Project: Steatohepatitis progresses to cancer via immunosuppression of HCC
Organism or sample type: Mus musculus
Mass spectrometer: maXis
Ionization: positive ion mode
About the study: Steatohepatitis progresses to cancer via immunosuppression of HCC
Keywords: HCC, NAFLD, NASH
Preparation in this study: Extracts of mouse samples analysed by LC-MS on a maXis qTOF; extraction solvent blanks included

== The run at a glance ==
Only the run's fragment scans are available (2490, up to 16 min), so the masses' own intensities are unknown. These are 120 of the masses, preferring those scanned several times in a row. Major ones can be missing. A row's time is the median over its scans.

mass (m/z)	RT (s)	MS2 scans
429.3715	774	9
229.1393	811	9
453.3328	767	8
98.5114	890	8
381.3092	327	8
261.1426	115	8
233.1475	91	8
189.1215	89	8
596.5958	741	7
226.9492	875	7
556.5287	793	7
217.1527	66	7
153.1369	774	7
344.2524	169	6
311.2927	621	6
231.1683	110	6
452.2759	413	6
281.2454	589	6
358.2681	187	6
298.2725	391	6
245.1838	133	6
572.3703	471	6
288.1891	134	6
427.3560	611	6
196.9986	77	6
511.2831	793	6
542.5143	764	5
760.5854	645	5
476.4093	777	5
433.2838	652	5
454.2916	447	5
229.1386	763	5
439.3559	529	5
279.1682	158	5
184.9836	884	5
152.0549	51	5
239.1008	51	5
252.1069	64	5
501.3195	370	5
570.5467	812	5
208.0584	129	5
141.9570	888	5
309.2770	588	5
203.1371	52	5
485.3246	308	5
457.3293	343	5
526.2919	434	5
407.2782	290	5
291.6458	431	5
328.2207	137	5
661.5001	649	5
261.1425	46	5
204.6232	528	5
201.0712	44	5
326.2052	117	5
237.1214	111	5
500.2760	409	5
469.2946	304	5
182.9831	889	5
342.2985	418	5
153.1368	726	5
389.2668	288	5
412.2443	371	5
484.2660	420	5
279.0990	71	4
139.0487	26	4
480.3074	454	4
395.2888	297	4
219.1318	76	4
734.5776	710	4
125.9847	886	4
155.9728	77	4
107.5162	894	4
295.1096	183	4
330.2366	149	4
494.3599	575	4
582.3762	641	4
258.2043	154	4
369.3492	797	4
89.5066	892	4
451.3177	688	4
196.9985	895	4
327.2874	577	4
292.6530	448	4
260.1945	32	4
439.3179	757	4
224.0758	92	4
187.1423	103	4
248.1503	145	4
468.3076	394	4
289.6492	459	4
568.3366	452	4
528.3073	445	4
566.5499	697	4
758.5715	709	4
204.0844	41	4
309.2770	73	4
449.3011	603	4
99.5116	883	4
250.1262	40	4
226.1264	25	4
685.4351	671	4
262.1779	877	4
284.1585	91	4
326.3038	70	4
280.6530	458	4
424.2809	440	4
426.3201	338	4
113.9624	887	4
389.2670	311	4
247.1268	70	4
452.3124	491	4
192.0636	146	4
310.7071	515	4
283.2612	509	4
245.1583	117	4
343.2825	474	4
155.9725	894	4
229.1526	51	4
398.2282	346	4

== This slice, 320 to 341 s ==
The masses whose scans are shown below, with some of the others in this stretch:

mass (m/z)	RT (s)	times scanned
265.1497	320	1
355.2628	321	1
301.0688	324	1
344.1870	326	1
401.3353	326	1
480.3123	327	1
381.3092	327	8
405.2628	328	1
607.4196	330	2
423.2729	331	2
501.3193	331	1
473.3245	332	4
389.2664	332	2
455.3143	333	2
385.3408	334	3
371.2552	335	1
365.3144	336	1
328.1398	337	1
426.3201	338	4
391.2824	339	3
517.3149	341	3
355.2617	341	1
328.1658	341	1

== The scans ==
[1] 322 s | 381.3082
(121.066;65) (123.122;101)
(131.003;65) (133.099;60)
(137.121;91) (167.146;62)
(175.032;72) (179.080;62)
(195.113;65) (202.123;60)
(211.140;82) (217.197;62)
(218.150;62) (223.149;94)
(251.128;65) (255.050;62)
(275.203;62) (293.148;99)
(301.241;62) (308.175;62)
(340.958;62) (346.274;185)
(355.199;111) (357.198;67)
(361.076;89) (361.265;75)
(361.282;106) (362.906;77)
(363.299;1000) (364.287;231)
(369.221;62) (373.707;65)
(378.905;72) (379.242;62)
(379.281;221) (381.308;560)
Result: Likely formula C22H40N2O3 ([M+H]+, ion C22H41N2O3+). A better scan would help confirm this.
Peak assignments: 133.099 C10H13+; 179.080 C9H11N2O2+; 195.113 C10H15N2O2+; 363.299 C22H39N2O2+ (H2O lost); 381.308 C22H41N2O3+ precursor

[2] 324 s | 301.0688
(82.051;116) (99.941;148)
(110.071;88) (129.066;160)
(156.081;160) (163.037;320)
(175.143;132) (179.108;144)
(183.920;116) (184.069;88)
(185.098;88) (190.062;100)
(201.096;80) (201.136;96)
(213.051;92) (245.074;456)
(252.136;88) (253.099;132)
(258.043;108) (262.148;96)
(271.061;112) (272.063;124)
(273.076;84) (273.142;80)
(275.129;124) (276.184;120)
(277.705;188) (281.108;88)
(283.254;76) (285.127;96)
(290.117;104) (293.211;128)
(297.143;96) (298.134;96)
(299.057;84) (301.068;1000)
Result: Tentative composition C16H13O6+. Much of the strong signal is not assigned to this ion.

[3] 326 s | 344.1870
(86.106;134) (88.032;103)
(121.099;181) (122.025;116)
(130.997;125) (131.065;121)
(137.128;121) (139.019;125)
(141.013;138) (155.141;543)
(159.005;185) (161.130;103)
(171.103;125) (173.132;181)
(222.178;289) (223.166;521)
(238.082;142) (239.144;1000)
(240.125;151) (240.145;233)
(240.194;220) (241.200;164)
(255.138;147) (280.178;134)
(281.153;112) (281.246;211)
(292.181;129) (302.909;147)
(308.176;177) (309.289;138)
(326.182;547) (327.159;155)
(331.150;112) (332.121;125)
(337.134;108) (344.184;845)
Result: Tentative composition C17H30NO4S+. A better scan would help confirm this.

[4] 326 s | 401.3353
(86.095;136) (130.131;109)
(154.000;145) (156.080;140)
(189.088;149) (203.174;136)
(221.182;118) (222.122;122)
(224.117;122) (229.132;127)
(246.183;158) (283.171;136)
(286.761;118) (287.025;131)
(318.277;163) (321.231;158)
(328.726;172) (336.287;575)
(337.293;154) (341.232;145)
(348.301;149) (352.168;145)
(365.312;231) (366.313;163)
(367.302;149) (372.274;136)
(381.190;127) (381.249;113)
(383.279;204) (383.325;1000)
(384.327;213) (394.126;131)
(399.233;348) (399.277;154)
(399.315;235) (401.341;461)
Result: Precursor loses 2 H2O to 365.312. Low-mass fragments fit 156.080 C11H10N+, 86.095 C5H12N+.

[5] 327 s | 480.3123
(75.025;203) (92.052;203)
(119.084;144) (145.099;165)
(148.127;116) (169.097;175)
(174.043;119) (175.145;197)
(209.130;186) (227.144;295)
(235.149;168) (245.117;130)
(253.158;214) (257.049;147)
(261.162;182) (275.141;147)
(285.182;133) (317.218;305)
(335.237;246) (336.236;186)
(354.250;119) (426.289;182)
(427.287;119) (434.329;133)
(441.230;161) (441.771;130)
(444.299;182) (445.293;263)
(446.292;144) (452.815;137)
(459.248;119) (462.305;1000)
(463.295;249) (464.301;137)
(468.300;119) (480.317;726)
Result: Low-mass fragments fit 145.099 C11H13+, 119.084 C9H11+.

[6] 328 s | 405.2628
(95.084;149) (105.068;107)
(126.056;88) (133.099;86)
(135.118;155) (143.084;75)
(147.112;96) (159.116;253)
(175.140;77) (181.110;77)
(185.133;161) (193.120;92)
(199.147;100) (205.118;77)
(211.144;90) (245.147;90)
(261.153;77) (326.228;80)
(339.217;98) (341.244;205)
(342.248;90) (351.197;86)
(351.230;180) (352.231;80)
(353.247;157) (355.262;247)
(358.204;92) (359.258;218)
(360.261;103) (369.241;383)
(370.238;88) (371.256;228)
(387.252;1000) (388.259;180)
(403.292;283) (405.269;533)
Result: Precursor loses H2O to 387.252, 2 H2O to 369.241, CH2O2 to 359.258, CH2O2 + H2O to 341.244. Low-mass fragments fit 159.116 C12H15+, 95.084 C7H11+. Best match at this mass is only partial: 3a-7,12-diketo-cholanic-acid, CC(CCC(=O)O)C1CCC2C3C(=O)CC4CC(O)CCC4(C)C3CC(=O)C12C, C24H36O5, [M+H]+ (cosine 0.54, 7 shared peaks).

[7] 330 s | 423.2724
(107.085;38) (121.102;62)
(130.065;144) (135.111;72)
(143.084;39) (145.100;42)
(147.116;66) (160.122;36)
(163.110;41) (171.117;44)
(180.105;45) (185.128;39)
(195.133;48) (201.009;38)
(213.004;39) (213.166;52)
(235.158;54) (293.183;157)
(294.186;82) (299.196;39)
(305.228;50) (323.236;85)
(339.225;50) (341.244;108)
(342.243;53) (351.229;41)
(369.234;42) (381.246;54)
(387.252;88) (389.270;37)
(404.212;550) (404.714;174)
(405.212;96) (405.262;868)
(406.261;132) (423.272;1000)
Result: Tentative composition C24H39O6+.

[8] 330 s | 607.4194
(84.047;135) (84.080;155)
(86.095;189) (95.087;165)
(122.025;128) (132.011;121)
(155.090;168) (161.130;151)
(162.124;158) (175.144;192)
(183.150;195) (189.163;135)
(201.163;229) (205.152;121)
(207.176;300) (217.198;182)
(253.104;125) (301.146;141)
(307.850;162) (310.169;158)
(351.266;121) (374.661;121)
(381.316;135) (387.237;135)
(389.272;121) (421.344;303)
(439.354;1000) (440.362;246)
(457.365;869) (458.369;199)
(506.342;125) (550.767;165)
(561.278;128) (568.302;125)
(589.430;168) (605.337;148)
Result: Low-mass fragments fit 86.095 C5H12N+, 84.080 C5H10N+.

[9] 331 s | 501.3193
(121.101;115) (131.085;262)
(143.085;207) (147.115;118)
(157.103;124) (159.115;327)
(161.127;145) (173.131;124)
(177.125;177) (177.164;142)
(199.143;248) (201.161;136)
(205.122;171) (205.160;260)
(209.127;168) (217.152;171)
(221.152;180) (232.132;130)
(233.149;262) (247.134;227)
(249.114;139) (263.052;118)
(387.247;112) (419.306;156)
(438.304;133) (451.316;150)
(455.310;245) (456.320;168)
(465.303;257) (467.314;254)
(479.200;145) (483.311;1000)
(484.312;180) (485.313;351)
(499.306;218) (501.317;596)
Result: Composition C30H45O6+; not identified further.

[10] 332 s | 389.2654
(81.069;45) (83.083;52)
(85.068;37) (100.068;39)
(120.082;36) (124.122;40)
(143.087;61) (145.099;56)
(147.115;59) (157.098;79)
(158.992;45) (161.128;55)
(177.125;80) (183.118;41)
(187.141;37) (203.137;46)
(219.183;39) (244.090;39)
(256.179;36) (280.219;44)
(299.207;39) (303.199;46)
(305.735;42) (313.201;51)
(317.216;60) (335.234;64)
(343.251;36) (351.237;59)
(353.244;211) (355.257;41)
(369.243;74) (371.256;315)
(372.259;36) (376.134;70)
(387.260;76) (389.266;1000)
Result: Precursor loses 2 H2O to 353.244, 3 H2O to 335.234. Tentative formulas, best first: C24H37O4+ 0.78. Under C24H37O4+: peaks explained: 371.256 C24H35O3+, 353.244 C24H33O2+, 335.234 C24H31O+, 177.125 C12H17O+, 147.115 C11H15+, 145.099 C11H13+, 81.069 C6H9+.

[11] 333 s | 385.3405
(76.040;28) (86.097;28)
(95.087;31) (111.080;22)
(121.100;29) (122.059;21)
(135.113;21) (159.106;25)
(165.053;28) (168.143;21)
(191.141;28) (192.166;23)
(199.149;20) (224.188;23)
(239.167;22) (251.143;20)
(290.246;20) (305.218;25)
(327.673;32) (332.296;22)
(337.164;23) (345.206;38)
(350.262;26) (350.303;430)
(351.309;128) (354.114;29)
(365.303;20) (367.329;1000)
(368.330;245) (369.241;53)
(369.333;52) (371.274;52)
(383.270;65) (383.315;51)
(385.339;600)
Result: Likely formula C22H44N2O3 ([M+H]+, ion C22H45N2O3+).
Peak assignments: 350.303 C22H40NO2+ (H2O + NH3 lost); 367.329 C22H43N2O2+ (H2O lost); 385.339 C22H45N2O3+ precursor

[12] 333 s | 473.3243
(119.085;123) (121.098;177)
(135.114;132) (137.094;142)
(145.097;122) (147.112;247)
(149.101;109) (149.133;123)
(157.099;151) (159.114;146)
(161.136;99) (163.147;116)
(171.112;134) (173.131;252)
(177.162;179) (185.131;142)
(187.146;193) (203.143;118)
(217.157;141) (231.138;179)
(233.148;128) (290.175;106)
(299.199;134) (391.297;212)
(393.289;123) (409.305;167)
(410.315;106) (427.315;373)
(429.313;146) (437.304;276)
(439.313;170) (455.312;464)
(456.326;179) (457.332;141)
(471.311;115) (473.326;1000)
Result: Precursor loses H2O to 455.312, CH2O2 to 427.315, CH2O2 + H2O to 409.305. Low-mass fragments fit 173.131 C13H17+, 163.147 C12H19+, 119.085 C9H11+. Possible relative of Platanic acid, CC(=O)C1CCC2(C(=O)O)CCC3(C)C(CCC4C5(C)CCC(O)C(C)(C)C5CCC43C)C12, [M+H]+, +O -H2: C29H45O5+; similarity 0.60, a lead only.

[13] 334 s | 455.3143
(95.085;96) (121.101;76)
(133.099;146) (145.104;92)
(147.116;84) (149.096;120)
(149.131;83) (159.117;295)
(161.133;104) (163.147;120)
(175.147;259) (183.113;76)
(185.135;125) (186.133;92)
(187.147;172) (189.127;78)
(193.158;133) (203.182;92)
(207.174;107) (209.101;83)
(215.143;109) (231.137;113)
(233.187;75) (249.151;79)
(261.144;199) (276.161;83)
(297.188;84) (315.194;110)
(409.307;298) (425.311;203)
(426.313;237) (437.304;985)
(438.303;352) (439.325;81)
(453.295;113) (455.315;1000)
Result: Tentative composition C29H43O4+.
Peak assignments: 95.085 C7H11+; 121.101 C9H13+; 147.116 C11H15+; 149.131 C11H17+; 163.147 C12H19+; 175.147 C13H19+; 187.147 C14H19+; 189.127 C13H17O+; 193.158 C13H21O+; 215.143 C15H19O+; 231.137 C15H19O2+; 233.187 C16H25O+; 315.194 C20H27O3+; 409.307 C28H41O2+ (CH2O2 lost); 437.304 C29H41O3+ (H2O lost); 455.315 C29H43O4+ precursor

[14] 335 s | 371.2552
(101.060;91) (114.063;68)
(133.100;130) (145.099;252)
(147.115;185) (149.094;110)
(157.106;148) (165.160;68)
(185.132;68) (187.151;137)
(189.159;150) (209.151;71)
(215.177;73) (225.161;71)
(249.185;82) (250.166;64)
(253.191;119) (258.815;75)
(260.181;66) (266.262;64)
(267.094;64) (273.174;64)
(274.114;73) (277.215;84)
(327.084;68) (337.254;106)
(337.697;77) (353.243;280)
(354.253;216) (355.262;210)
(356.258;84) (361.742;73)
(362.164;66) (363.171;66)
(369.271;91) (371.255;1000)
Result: Composition C24H35O3+; not identified further. A better scan would help confirm this.

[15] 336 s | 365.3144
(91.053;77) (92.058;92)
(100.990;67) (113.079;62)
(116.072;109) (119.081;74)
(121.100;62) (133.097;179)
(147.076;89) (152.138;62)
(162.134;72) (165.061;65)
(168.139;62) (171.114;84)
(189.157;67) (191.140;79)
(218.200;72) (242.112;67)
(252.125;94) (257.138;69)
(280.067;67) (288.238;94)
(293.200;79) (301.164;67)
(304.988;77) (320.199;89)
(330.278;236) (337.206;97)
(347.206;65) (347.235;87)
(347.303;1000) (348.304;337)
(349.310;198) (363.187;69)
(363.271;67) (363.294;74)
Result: Tentative composition C22H41N2O2+.
Peak assignments: 91.053 C7H7+; 119.081 C4H11N2O2+; 121.100 C9H13+; 189.157 C9H21N2O2+; 330.278 C22H36NO+ (H2O + NH3 lost); 347.303 C22H39N2O+ (H2O lost)

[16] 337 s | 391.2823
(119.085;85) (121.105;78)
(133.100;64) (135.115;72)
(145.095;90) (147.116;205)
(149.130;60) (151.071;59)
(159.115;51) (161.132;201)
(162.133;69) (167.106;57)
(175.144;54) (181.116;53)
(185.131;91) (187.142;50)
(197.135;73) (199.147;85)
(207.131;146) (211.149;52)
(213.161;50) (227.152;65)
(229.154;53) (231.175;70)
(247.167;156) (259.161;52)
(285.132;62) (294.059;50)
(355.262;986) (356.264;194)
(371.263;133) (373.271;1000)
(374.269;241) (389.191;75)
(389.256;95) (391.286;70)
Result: Composition C24H39O4+; not identified further.
Structure candidates, most likely first: 3beta-Hydroxy-11-oxo-5beta-cholan-24-oic Acid, CC(CCC(=O)O)C1CCC2C3CCC4CC(O)CCC4(C)C3C(=O)CC12C as [M+H]+, p=6%; cholic acid, CC(CCC(=O)O)C1CCC2C3C(O)CC4CC(O)CCC4(C)C3CC(O)C12C as [M+H-H2O]+, p=4%; 3a,7k-chenodeoxy-cholic-acid, CC(CCC(=O)O)C1CCC2C3C(=O)CC4CC(O)CCC4(C)C3CCC12C as [M+H]+, p=4%; other, p=86%
Peak assignments: 119.085 C9H11+; 133.100 C10H13+; 135.115 C10H15+; 147.116 C11H15+; 159.115 C12H15+; 161.132 C12H17+; 167.106 C10H15O2+; 185.131 C14H17+; 199.147 C15H19+; 213.161 C16H21+; 247.167 C16H23O2+; 355.262 C24H35O2+ (2 H2O lost); 373.271 C24H37O3+ (H2O lost)

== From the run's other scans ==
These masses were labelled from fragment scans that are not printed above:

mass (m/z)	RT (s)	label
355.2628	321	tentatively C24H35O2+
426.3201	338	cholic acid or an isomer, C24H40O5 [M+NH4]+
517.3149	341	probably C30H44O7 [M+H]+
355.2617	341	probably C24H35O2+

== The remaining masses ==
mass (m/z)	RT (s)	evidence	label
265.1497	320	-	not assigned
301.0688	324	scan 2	tentatively C16H13O6+ (the spectrum may be mixed)
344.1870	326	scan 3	tentatively C17H30NO4S+
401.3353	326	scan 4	not assigned
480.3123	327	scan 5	not assigned
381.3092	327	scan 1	probably C22H40N2O3 [M+H]+
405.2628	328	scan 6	not assigned
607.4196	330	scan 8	not assigned
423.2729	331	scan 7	tentatively C24H39O6+
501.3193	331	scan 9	probably C30H45O6+
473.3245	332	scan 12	not assigned
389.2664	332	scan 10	not assigned
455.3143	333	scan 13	tentatively C29H43O4+
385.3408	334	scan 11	probably C22H44N2O3 [M+H]+
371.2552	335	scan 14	probably C24H35O3+
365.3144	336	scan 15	tentatively C22H41N2O2+
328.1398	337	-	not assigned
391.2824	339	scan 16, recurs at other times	C24H39O4+ (perhaps background, or a peak's tail)
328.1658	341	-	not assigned